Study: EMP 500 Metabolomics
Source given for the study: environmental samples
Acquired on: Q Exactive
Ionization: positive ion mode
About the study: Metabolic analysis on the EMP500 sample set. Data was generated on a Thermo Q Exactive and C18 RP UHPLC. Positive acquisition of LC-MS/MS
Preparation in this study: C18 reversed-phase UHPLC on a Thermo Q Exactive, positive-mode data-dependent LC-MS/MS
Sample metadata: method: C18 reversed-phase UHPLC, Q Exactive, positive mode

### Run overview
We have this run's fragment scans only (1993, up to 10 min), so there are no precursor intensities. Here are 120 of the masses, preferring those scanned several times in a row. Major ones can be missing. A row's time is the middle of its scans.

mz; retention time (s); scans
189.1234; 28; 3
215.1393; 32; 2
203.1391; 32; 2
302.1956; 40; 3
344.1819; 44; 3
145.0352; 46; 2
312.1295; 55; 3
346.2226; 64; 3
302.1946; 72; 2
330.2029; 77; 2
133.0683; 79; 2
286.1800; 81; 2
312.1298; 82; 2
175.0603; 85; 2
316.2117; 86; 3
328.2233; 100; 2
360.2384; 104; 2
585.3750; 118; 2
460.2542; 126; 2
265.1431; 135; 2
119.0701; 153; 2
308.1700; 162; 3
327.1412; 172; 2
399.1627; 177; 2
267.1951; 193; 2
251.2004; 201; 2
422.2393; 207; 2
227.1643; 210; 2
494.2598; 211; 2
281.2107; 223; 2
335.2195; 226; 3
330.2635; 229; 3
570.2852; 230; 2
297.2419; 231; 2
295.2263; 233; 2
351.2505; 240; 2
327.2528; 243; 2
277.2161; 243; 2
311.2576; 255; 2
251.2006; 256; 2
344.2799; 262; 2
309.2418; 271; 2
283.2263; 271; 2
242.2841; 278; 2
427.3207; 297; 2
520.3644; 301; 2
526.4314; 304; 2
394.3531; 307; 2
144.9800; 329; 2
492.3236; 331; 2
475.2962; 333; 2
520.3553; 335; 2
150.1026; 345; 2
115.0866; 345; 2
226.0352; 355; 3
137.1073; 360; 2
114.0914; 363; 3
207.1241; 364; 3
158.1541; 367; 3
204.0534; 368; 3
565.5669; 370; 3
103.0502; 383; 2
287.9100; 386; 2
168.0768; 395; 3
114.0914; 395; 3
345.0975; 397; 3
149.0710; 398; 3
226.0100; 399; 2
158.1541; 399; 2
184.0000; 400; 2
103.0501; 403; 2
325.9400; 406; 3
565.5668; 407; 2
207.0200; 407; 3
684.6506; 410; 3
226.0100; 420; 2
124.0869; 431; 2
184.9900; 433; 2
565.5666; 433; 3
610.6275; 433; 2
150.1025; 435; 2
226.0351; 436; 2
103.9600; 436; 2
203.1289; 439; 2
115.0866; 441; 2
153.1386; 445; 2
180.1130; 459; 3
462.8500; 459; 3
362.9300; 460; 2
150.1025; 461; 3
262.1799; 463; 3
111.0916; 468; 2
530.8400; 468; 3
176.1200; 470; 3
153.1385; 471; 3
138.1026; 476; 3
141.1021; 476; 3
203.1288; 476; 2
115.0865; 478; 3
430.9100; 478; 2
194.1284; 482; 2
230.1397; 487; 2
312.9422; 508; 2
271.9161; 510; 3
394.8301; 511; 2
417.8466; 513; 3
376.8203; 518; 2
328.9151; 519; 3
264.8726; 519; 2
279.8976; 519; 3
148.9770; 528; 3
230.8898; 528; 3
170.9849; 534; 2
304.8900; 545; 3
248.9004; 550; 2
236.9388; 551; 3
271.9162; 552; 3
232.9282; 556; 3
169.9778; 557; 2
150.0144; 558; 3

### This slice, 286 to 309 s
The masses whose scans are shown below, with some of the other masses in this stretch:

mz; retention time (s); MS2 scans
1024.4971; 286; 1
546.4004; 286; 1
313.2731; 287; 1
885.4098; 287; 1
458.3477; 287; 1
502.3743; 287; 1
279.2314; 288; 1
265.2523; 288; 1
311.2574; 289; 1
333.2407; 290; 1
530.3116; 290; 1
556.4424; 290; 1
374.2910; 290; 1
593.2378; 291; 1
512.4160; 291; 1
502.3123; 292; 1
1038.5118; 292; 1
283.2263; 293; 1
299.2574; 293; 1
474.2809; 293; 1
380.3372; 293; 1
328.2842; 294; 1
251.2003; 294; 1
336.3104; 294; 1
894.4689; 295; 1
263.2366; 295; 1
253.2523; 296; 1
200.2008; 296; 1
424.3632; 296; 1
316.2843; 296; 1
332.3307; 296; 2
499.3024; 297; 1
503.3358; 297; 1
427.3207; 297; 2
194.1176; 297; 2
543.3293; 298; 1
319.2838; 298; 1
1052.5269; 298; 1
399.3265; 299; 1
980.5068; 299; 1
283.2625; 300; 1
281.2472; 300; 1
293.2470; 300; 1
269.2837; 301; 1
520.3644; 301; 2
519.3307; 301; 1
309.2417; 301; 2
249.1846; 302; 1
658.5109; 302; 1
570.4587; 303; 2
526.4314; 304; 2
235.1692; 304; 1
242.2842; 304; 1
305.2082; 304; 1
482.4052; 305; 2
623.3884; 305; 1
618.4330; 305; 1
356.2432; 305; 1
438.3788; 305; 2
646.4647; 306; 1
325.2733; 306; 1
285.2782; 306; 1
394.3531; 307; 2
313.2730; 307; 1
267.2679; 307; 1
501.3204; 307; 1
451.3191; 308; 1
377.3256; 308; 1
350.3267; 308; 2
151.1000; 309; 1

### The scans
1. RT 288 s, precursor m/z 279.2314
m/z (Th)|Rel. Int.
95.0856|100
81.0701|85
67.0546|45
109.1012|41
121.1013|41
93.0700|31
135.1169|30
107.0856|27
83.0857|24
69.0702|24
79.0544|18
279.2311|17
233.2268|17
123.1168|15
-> The ion is C18H31O2+. Class: Fatty Acyls.
Fragment ions: m/z 67.0546 C5H7+; m/z 69.0702 C5H9+; m/z 79.0544 C6H7+; m/z 81.0701 C6H9+ loss of C12H22O2; m/z 83.0857 C6H11+ loss of C12H20O2; m/z 93.0700 C7H9+ loss of C11H22O2; m/z 95.0856 C7H11+ loss of C11H20O2; m/z 107.0856 C8H11+ loss of C10H20O2; m/z 109.1012 C8H13+ loss of C10H18O2; m/z 121.1013 C9H13+ loss of C9H18O2; m/z 123.1168 C9H15+ loss of C9H16O2; m/z 135.1169 C10H15+ loss of C8H16O2; m/z 233.2268 C17H29+ loss of CH2O2; m/z 279.2311 C18H31O2+ (precursor)

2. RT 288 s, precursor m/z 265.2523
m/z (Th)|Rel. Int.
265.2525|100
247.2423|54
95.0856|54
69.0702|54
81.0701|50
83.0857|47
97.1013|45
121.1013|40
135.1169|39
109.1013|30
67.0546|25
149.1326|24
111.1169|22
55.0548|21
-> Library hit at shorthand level: FA 18:1 | C18H34O2 | [M+H-H2O]+. Belongs to fatty acid.
Fragment ions: m/z 55.0548 C4H7+; m/z 67.0546 C5H7+ loss of C13H26O; m/z 69.0702 C5H9+ loss of C13H24O; m/z 81.0701 C6H9+ loss of C12H24O; m/z 83.0857 C6H11+ loss of C12H22O; m/z 95.0856 C7H11+ loss of C11H22O; m/z 97.1013 C7H13+ loss of C11H20O; m/z 109.1013 C8H13+ loss of C10H20O; m/z 111.1169 C8H15+ loss of C10H18O; m/z 121.1013 C9H13+ loss of C9H20O; m/z 135.1169 C10H15+ loss of C8H18O; m/z 149.1326 C11H17+ loss of C7H16O; m/z 247.2423 C18H31+ loss of H2O; m/z 265.2525 C18H33O+ (precursor)

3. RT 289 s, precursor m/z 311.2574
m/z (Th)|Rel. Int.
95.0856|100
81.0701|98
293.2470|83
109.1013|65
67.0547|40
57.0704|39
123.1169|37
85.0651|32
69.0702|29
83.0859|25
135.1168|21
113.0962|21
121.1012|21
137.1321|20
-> The ion is C19H35O3+.
Fragment ions: m/z 57.0704 C4H9+; m/z 67.0547 C5H7+; m/z 69.0702 C5H9+; m/z 81.0701 C6H9+; m/z 83.0859 C6H11+; m/z 85.0651 C5H9O+; m/z 95.0856 C7H11+; m/z 109.1013 C8H13+; m/z 113.0962 C7H13O+ loss of C12H22O2; m/z 121.1012 C9H13+ loss of C10H22O3; m/z 123.1169 C9H15+ loss of C10H20O3; m/z 135.1168 C10H15+ loss of C9H20O3; m/z 137.1321 C10H17+ loss of C9H18O3; m/z 293.2470 C19H33O2+ loss of H2O

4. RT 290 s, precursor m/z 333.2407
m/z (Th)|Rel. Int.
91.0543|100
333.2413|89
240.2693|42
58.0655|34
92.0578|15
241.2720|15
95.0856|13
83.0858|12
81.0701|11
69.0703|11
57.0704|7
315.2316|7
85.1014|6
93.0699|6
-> The ion is C21H33O3+. This scan alone may not settle the call.
Fragment ions: m/z 57.0704 C4H9+; m/z 69.0703 C5H9+; m/z 81.0701 C6H9+; m/z 83.0858 C6H11+; m/z 85.1014 C6H13+; m/z 91.0543 C7H7+; m/z 93.0699 C7H9+; m/z 95.0856 C7H11+; m/z 315.2316 C21H31O2+ loss of H2O; m/z 333.2413 C21H33O3+ (precursor)

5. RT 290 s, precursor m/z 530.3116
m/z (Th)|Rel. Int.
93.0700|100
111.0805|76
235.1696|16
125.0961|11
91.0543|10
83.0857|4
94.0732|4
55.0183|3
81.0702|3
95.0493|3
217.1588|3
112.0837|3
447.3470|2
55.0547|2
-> Tentative formulas, best first: C30H44NO7+, score 0.65. If C30H44NO7+: assigned ions: 235.1696 C15H23O2+, 125.0961 C8H13O+, 111.0805 C7H11O+, 93.0700 C7H9+, 91.0543 C7H7+.

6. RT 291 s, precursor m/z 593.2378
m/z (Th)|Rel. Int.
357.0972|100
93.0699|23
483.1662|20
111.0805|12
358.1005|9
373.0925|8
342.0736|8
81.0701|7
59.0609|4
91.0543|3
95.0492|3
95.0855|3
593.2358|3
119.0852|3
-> By mass alone: 93.0699 C7H9+, 81.0701 C6H9+.

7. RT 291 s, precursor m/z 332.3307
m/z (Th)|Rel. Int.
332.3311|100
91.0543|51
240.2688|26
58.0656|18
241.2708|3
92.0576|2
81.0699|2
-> The ion is C23H42N+. Class: Benzene and substituted derivatives.
Fragment ions: m/z 58.0656 C3H8N+; m/z 91.0543 C7H7+; m/z 240.2688 C16H34N+ loss of C7H8; m/z 332.3311 C23H42N+ (precursor)

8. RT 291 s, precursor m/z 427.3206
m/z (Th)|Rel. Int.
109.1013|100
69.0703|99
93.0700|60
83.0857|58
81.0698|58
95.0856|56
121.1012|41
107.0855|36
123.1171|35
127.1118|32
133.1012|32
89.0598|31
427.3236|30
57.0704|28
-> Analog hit: enoxolone | CC1(C(=O)O)CCC2(C)CCC3(C)C(=CC(=O)C4C5(C)CCC(O)C(C)(C)C5CCC43C)C2C1 | [M+H-H2O]+ | delta -26.0157 | -C2H2. That gives C28H43O3+. The scaffold is a hypothesis.
Fragment ions: m/z 57.0704 C4H9+; m/z 69.0703 C5H9+; m/z 81.0698 C6H9+; m/z 83.0857 C6H11+; m/z 93.0700 C7H9+; m/z 95.0856 C7H11+; m/z 107.0855 C8H11+; m/z 109.1013 C8H13+; m/z 121.1012 C9H13+; m/z 123.1171 C9H15+; m/z 133.1012 C10H13+; m/z 427.3236 C28H43O3+ (precursor)

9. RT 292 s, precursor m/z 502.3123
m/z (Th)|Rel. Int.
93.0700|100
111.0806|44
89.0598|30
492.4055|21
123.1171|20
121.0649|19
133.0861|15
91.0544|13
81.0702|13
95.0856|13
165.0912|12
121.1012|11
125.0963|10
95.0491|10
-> Tentative formulas, best first: C22H49NO9P+, score 0.12; C24H44N3O8+, score 0.11. By mass alone: 125.0963 C8H13O+, 123.1171 C9H15+, 121.1012 C9H13+, 95.0856 C7H11+, 93.0700 C7H9+, 91.0544 C7H7+, 89.0598 C4H9O2+, 81.0702 C6H9+.

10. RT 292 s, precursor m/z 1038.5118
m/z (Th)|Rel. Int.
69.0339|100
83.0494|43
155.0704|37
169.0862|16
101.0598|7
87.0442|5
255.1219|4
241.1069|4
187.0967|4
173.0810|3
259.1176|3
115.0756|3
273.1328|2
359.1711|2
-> By mass alone: 83.0494 C5H7O+, 69.0339 C4H5O+.

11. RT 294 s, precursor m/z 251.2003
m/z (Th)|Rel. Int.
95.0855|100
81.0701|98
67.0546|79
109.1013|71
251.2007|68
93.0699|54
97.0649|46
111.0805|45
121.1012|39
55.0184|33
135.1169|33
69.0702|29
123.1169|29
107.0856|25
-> The ion is C16H27O2+. Class: Fatty Acyls.
Fragment ions: m/z 55.0184 C3H3O+ loss of C13H24O; m/z 67.0546 C5H7+ loss of C11H20O2; m/z 69.0702 C5H9+ loss of C11H18O2; m/z 81.0701 C6H9+ loss of C10H18O2; m/z 93.0699 C7H9+ loss of C9H18O2; m/z 95.0855 C7H11+ loss of C9H16O2; m/z 97.0649 C6H9O+ loss of C10H18O; m/z 107.0856 C8H11+ loss of C8H16O2; m/z 109.1013 C8H13+ loss of C8H14O2; m/z 111.0805 C7H11O+ loss of C9H16O; m/z 121.1012 C9H13+ loss of C7H14O2; m/z 123.1169 C9H15+ loss of C7H12O2; m/z 135.1169 C10H15+ loss of C6H12O2; m/z 251.2007 C16H27O2+ (precursor)

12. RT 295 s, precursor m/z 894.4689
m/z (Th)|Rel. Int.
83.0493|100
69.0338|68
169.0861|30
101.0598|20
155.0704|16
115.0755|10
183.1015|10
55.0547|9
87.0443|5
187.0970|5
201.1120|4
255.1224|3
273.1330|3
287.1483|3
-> By mass alone: 87.0443 C4H7O2+, 83.0493 C5H7O+, 69.0338 C4H5O+, 55.0547 C4H7+.

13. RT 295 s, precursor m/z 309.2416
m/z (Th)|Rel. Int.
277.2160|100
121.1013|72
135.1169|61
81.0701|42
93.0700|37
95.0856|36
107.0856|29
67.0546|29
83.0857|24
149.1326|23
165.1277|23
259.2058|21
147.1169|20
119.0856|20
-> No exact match. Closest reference: FA 18:1;O methyl ester ([M+H-H2O]+ 295.2632), shifted by +13.9793 (+O -H2). That gives C19H33O3+. Most simply CH2 oxidized to a carbonyl, position undetermined. The formula is firmer than the structure.
Fragment ions: m/z 67.0546 C5H7+; m/z 81.0701 C6H9+; m/z 83.0857 C6H11+; m/z 93.0700 C7H9+; m/z 95.0856 C7H11+; m/z 107.0856 C8H11+; m/z 119.0856 C9H11+ loss of C10H22O3; m/z 121.1013 C9H13+ loss of C10H20O3; m/z 135.1169 C10H15+ loss of C9H18O3; m/z 147.1169 C11H15+ loss of C8H18O3; m/z 149.1326 C11H17+ loss of C8H16O3; m/z 165.1277 C11H17O+ loss of C8H16O2; m/z 259.2058 C18H27O+; m/z 277.2160 C18H29O2+ loss of CH4O

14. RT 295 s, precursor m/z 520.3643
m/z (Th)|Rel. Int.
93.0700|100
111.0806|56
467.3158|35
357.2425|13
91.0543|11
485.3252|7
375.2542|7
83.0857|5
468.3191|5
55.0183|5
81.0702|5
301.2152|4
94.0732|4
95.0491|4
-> Likely formula C30H46O6 ([M+NH4]+, ion C30H50NO6+).
Fragment ions: m/z 55.0183 C3H3O+; m/z 81.0702 C6H9+; m/z 83.0857 C6H11+; m/z 91.0543 C7H7+; m/z 93.0700 C7H9+; m/z 111.0806 C7H11O+; m/z 301.2152 C20H29O2+; m/z 357.2425 C23H33O3+ loss of C7H17NO3; m/z 375.2542 C23H35O4+ loss of C7H15NO2; m/z 467.3158 C30H43O4+ loss of 2 H2O + NH3; m/z 485.3252 C30H45O5+ loss of H2O + NH3

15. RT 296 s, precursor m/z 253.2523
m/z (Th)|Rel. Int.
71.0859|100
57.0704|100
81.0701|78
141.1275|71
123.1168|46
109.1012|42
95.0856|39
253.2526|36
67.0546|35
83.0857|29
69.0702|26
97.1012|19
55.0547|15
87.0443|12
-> The ion is C17H33O+. Class: Fatty Acyls.
Fragment ions: m/z 55.0547 C4H7+ loss of C13H26O; m/z 57.0704 C4H9+ loss of C13H24O; m/z 67.0546 C5H7+ loss of C12H26O; m/z 69.0702 C5H9+ loss of C12H24O; m/z 71.0859 C5H11+ loss of C12H22O; m/z 81.0701 C6H9+ loss of C11H24O; m/z 83.0857 C6H11+ loss of C11H22O; m/z 95.0856 C7H11+ loss of C10H22O; m/z 97.1012 C7H13+ loss of C10H20O; m/z 109.1012 C8H13+ loss of C9H20O; m/z 123.1168 C9H15+ loss of C8H18O; m/z 141.1275 C9H17O+ loss of C8H16; m/z 253.2526 C17H33O+ (precursor)

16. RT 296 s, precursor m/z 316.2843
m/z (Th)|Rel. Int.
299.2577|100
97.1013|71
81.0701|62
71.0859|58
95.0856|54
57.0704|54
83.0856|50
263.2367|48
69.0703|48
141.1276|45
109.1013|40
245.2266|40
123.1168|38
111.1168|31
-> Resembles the [M+NH4]+ spectrum of Neodihydroprotolichesterinic acid (CC1C(=O)OC(CCCCCCCCCC(C)(C)C)C1C(=O)O, m/z 344.2795); the precursor differs by -CO. That gives C18H34O3 ([M+NH4]+). Treat the relationship as a lead only.
Fragment ions: m/z 57.0704 C4H9+; m/z 69.0703 C5H9+; m/z 71.0859 C5H11+; m/z 81.0701 C6H9+; m/z 83.0856 C6H11+; m/z 95.0856 C7H11+; m/z 97.1013 C7H13+; m/z 109.1013 C8H13+; m/z 111.1168 C8H15+; m/z 123.1168 C9H15+; m/z 245.2266 C18H29+; m/z 263.2367 C18H31O+ loss of 2 H2O + NH3; m/z 299.2577 C18H35O3+ loss of NH3

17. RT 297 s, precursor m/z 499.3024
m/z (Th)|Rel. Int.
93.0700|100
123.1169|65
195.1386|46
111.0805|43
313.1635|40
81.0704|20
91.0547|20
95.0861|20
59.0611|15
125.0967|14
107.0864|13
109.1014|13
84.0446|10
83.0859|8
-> Tentative composition C28H44NaO6+.
Fragment ions: m/z 81.0704 C6H9+; m/z 83.0859 C6H11+; m/z 91.0547 C7H7+; m/z 93.0700 C7H9+; m/z 95.0861 C7H11+; m/z 107.0864 C8H11+; m/z 109.1014 C8H13+; m/z 111.0805 C7H11O+; m/z 123.1169 C9H15+; m/z 125.0967 C8H13O+; m/z 195.1386 C12H19O2+

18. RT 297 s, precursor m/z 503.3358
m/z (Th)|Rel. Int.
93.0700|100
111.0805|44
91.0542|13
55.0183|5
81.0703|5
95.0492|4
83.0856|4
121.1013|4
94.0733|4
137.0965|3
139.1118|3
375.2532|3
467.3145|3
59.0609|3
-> The ion is C30H47O6+.
Fragment ions: m/z 55.0183 C3H3O+; m/z 81.0703 C6H9+; m/z 83.0856 C6H11+; m/z 91.0542 C7H7+; m/z 93.0700 C7H9+; m/z 95.0492 C6H7O+; m/z 111.0805 C7H11O+

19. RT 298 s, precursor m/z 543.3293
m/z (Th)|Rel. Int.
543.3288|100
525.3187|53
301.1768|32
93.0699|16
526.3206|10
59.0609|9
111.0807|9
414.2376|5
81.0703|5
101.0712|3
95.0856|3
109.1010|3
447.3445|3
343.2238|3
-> Tentative composition C30H48NaO7+.
Fragment ions: m/z 81.0703 C6H9+; m/z 93.0699 C7H9+; m/z 95.0856 C7H11+; m/z 109.1010 C8H13+; m/z 111.0807 C7H11O+; m/z 301.1768 C17H26NaO3+; m/z 343.2238 C20H32NaO3+; m/z 525.3187 C30H46NaO6+ loss of H2O; m/z 543.3288 C30H48NaO7+ (precursor)

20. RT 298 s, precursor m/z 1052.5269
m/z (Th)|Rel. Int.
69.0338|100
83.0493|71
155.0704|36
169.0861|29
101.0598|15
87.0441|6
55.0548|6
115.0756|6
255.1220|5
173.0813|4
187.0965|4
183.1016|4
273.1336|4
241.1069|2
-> By mass alone: 115.0756 C6H11O2+, 87.0441 C4H7O2+, 83.0493 C5H7O+, 69.0338 C4H5O+, 55.0548 C4H7+.

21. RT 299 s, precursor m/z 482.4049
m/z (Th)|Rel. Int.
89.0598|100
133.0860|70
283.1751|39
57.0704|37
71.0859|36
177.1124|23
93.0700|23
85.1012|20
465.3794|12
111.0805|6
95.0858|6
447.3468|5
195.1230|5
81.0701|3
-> Likely formula C25H52O7 ([M+NH4]+, ion C25H56NO7+). Class: Organooxygen compounds.
Fragment ions: m/z 57.0704 C4H9+; m/z 71.0859 C5H11+; m/z 85.1012 C6H13+; m/z 93.0700 C7H9+; m/z 95.0858 C7H11+; m/z 111.0805 C7H11O+; m/z 195.1230 C8H19O5+; m/z 283.1751 C12H27O7+ loss of C13H29N; m/z 465.3794 C25H53O7+ loss of NH3

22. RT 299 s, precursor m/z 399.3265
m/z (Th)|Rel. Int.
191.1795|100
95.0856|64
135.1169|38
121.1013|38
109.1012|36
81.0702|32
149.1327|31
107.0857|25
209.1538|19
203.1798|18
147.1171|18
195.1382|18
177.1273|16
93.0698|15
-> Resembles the [M+H-2H2O]+ spectrum of Obeticholic acid (CCC1C(O)C2C3CCC(C(C)CCC(=O)O)C3(C)CCC2C2(C)CCC(O)CC12, m/z 385.3101); the precursor differs by +CH2. That gives C27H43O2+. Likely change: one more CH2 (methylated form or homolog). Treat the relationship as a lead only.
Fragment ions: m/z 81.0702 C6H9+; m/z 93.0698 C7H9+; m/z 95.0856 C7H11+; m/z 107.0857 C8H11+; m/z 109.1012 C8H13+; m/z 121.1013 C9H13+; m/z 135.1169 C10H15+; m/z 147.1171 C11H15+; m/z 149.1327 C11H17+; m/z 177.1273 C12H17O+; m/z 191.1795 C14H23+; m/z 195.1382 C12H19O2+; m/z 203.1798 C15H23+ loss of C12H20O2; m/z 209.1538 C13H21O2+ loss of C14H22

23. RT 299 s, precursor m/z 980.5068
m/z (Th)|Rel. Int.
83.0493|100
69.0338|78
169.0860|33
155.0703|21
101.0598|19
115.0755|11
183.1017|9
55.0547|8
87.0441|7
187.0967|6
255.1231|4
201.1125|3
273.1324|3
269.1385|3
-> By mass alone: 115.0755 C6H11O2+, 87.0441 C4H7O2+, 83.0493 C5H7O+, 69.0338 C4H5O+, 55.0547 C4H7+.

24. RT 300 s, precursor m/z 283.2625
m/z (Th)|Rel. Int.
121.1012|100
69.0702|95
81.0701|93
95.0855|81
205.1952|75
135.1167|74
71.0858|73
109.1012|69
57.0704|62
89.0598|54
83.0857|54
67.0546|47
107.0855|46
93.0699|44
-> Likely formula C18H34O2 ([M+H]+, ion C18H35O2+).
Fragment ions: m/z 57.0704 C4H9+; m/z 67.0546 C5H7+; m/z 69.0702 C5H9+; m/z 71.0858 C5H11+; m/z 81.0701 C6H9+; m/z 83.0857 C6H11+; m/z 93.0699 C7H9+; m/z 95.0855 C7H11+ loss of C11H24O2; m/z 107.0855 C8H11+; m/z 109.1012 C8H13+ loss of C10H22O2; m/z 121.1012 C9H13+; m/z 135.1167 C10H15+; m/z 205.1952 C15H25+

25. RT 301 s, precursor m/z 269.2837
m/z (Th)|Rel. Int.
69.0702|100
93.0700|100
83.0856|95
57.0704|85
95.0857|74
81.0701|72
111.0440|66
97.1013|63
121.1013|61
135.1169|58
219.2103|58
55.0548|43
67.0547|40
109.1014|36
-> The ion is C18H37O+.
Fragment ions: m/z 55.0548 C4H7+; m/z 57.0704 C4H9+; m/z 67.0547 C5H7+; m/z 69.0702 C5H9+; m/z 81.0701 C6H9+; m/z 83.0856 C6H11+ loss of C12H26O; m/z 95.0857 C7H11+; m/z 97.1013 C7H13+ loss of C11H24O; m/z 109.1014 C8H13+

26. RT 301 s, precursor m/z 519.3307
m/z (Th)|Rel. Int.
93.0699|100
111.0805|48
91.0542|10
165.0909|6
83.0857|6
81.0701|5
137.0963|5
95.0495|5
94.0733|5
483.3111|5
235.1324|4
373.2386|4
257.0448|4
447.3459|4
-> Likely formula C30H46O7 ([M+H]+, ion C30H47O7+).
Fragment ions: m/z 81.0701 C6H9+; m/z 83.0857 C6H11+; m/z 91.0542 C7H7+; m/z 93.0699 C7H9+; m/z 95.0495 C6H7O+; m/z 111.0805 C7H11O+; m/z 137.0963 C9H13O+; m/z 165.0909 C10H13O2+; m/z 235.1324 C14H19O3+; m/z 257.0448 C14H9O5+; m/z 373.2386 C23H33O4+ loss of C7H14O3; m/z 447.3459 C28H47O4+ loss of C2O3; m/z 483.3111 C30H43O5+ loss of 2 H2O

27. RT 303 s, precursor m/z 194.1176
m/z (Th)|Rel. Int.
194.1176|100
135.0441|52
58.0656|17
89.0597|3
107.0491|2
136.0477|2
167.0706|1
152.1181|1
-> Likely formula C11H16NO2 ([M]+, ion C11H16NO2+).
Candidates for C11H16NO2 [M]+, with the chance of each: (4-carboxyphenyl)methyl-trimethylazanium, C[N+](C)(C)Cc1ccc(C(=O)O)cc1 (57%); (3-carboxyphenyl)methyl-trimethylazanium, C[N+](C)(C)Cc1cccc(C(=O)O)c1 (6%); not listed (37%)
Fragment ions: m/z 58.0656 C3H8N+ loss of C8H8O2; m/z 135.0441 C8H7O2+ loss of C3H9N; m/z 194.1176 C11H16NO2+ (precursor)

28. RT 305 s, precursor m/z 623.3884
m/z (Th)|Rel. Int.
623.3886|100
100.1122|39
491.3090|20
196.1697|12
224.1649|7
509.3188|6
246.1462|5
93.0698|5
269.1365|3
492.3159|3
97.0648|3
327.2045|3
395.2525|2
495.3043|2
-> By mass alone: 100.1122 C6H14N+, 93.0698 C7H9+.

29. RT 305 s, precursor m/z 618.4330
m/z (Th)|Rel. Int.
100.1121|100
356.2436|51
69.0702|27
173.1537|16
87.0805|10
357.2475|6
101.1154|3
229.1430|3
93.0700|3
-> Tentative formulas, best first: C34H61NNaO7+, score 0.14. By mass alone: 100.1121 C6H14N+, 69.0702 C5H9+.

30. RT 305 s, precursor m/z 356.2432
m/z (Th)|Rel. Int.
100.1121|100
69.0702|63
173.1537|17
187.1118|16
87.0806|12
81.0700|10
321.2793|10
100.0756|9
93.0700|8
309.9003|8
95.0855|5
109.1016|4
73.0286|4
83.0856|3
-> Tentative composition C19H34NO5+.
Fragment ions: m/z 69.0702 C5H9+; m/z 81.0700 C6H9+; m/z 87.0806 C5H11O+; m/z 93.0700 C7H9+; m/z 95.0855 C7H11+; m/z 100.0756 C5H10NO+; m/z 100.1121 C6H14N+; m/z 109.1016 C8H13+; m/z 173.1537 C10H21O2+ loss of C9H13NO3; m/z 187.1118 C13H15O+

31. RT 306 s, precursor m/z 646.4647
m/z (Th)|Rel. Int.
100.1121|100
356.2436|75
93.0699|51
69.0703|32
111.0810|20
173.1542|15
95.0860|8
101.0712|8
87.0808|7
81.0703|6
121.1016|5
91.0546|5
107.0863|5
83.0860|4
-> Tentative formulas, best first: C38H64NO7+, score 0.20. By mass alone: 173.1542 C10H21O2+, 121.1016 C9H13+, 111.0810 C7H11O+, 101.0712 C4H9N2O+, 100.1121 C6H14N+, 95.0860 C7H11+, 93.0699 C7H9+, 87.0808 C5H11O+, 81.0703 C6H9+, 69.0703 C5H9+.

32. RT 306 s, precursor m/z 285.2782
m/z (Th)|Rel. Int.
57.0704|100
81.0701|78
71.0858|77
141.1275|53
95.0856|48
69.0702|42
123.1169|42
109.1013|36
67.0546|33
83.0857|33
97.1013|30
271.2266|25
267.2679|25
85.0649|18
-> Likely formula C18H36O2 ([M+H]+, ion C18H37O2+).
Fragment ions: m/z 57.0704 C4H9+; m/z 67.0546 C5H7+; m/z 69.0702 C5H9+; m/z 71.0858 C5H11+; m/z 81.0701 C6H9+; m/z 83.0857 C6H11+; m/z 85.0649 C5H9O+; m/z 95.0856 C7H11+; m/z 97.1013 C7H13+ loss of C11H24O2; m/z 109.1013 C8H13+; m/z 123.1169 C9H15+; m/z 141.1275 C9H17O+ loss of C9H20O; m/z 267.2679 C18H35O+ loss of H2O

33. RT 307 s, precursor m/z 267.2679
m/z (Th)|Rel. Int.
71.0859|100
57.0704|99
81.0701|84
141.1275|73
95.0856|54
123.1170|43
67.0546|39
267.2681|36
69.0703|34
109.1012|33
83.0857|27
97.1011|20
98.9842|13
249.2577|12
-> Elutes with scan 32, and the two masses fit one molecule, C18H36O2, as [M+H]+ there and [M+H-H2O]+ here. So this ion is probably C18H35O+.
Fragment ions: m/z 57.0704 C4H9+; m/z 67.0546 C5H7+; m/z 69.0703 C5H9+ loss of C13H26O; m/z 71.0859 C5H11+ loss of C13H24O; m/z 81.0701 C6H9+ loss of C12H26O; m/z 83.0857 C6H11+ loss of C12H24O; m/z 95.0856 C7H11+ loss of C11H24O; m/z 97.1011 C7H13+ loss of C11H22O; m/z 109.1012 C8H13+ loss of C10H22O; m/z 123.1170 C9H15+ loss of C9H20O; m/z 141.1275 C9H17O+ loss of C9H18; m/z 249.2577 C18H33+ loss of H2O; m/z 267.2681 C18H35O+ (precursor)

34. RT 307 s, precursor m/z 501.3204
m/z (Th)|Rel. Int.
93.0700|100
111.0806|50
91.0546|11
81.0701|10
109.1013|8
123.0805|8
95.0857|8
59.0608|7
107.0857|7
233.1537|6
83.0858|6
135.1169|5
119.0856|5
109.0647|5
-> The ion is C30H45O6+.
Fragment ions: m/z 81.0701 C6H9+; m/z 83.0858 C6H11+; m/z 91.0546 C7H7+; m/z 93.0700 C7H9+; m/z 95.0857 C7H11+; m/z 107.0857 C8H11+; m/z 109.0647 C7H9O+; m/z 109.1013 C8H13+; m/z 111.0806 C7H11O+; m/z 119.0856 C9H11+; m/z 123.0805 C8H11O+; m/z 135.1169 C10H15+; m/z 233.1537 C15H21O2+

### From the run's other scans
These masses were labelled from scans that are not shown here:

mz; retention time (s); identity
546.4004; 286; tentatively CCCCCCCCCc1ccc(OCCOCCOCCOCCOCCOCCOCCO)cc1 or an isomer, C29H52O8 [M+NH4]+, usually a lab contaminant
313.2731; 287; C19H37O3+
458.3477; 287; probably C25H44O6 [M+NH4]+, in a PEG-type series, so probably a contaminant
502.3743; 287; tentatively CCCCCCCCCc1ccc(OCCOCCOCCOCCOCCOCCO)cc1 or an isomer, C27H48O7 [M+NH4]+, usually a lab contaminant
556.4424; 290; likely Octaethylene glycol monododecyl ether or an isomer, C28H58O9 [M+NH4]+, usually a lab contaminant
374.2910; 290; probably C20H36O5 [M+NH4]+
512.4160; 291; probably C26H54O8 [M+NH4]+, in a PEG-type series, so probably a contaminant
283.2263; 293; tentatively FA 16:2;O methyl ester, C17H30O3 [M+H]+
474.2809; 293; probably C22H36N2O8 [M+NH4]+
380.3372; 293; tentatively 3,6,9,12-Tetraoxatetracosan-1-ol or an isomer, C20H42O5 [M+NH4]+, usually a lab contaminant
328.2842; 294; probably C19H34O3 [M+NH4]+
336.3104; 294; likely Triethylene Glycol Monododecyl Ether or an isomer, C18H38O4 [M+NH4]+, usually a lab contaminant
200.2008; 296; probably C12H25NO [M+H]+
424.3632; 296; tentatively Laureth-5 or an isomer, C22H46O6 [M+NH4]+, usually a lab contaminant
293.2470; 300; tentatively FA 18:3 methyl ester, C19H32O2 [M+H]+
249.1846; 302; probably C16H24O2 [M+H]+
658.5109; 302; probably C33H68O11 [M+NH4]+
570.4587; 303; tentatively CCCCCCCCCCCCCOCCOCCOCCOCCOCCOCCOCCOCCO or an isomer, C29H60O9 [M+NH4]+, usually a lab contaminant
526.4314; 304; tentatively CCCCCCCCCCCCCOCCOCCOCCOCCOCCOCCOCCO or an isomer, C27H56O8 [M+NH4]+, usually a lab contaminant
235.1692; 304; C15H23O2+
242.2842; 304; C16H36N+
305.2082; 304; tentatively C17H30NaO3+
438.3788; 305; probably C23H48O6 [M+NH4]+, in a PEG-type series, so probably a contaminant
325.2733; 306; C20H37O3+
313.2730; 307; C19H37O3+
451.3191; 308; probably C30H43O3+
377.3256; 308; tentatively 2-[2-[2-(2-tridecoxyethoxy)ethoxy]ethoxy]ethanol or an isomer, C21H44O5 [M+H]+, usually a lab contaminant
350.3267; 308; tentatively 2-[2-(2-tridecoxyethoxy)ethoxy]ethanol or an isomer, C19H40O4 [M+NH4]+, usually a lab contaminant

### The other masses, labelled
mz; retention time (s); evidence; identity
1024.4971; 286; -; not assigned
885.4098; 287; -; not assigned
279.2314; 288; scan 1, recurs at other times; C18H31O2+ (perhaps background, or a peak's tail)
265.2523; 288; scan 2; putatively FA 18:1, C18H34O2 [M+H-H2O]+
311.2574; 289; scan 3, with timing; probably [M+H]+ of the molecule that gives 328.2842 (C19H34O3)
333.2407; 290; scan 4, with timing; probably C21H33O3+, though it may just be [M+Na]+ of the molecule that gives 328.2842 (C19H34O3)
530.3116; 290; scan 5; not assigned
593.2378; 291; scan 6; not assigned
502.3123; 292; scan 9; not assigned
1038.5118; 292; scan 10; not assigned
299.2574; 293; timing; probably [M+H]+ of the molecule that gives 316.2843 (C18H34O3)
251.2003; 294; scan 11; C16H27O2+
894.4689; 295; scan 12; not assigned
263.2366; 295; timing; probably [M+H-2H2O]+ of the molecule that gives 316.2843 (C18H34O3)
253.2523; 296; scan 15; C17H33O+
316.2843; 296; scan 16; probably C18H34O3 [M+NH4]+
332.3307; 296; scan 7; C23H42N+
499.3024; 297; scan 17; tentatively C28H44NaO6+
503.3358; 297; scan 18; C30H47O6+
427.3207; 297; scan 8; C28H43O3+
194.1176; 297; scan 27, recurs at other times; probably C11H16NO2 [M]+ (perhaps background, or a peak's tail)
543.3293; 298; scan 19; tentatively C30H48NaO7+
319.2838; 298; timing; probably [M+H]+ of the molecule that gives 336.3104 (likely Triethylene Glycol Monododecyl Ether or an isomer), usually a lab contaminant
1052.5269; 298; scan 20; not assigned
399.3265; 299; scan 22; C27H43O2+
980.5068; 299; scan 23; not assigned
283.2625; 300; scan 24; probably C18H34O2 [M+H]+
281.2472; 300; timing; probably [M+H-H2O]+ of the molecule that gives 316.2843 (C18H34O3)
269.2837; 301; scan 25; C18H37O+
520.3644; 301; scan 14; probably C30H46O6 [M+NH4]+
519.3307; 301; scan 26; probably C30H46O7 [M+H]+
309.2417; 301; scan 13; C19H33O3+
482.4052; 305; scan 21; probably C25H52O7 [M+NH4]+, in a PEG-type series, so probably a contaminant
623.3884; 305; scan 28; not assigned
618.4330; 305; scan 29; not assigned
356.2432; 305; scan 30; tentatively C19H34NO5+
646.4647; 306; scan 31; not assigned
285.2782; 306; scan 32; probably C18H36O2 [M+H]+
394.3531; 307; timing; probably [M+NH4]+ of the molecule that gives 377.3256 (C21H44O5), usually a lab contaminant
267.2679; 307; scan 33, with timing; probably [M+H-H2O]+ of the molecule that gives 285.2782 (C18H36O2)
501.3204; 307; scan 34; C30H45O6+
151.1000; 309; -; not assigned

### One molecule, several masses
- At 294 s, 2 masses probably come from one molecule, C19H34O3: 328.2842 [M+NH4]+ and 311.2574 [M+H]+.
- At 294 s, 2 masses probably come from one molecule, likely Triethylene Glycol Monododecyl Ether or an isomer (C18H38O4), usually a lab contaminant: 336.3104 [M+NH4]+ and 319.2838 [M+H]+.
- At 296 s, 4 masses probably come from one molecule, C18H34O3: 316.2843 [M+NH4]+, 299.2574 [M+H]+, 281.2472 [M+H-H2O]+ and 263.2366 [M+H-2H2O]+.
- At 306 s, 2 masses probably come from one molecule, C18H36O2: 285.2782 [M+H]+ and 267.2679 [M+H-H2O]+.
- At 308 s, 2 masses probably come from one molecule, tentatively 2-[2-[2-(2-tridecoxyethoxy)ethoxy]ethoxy]ethanol or an isomer (C21H44O5), usually a lab contaminant: 377.3256 [M+H]+ and 394.3531 [M+NH4]+.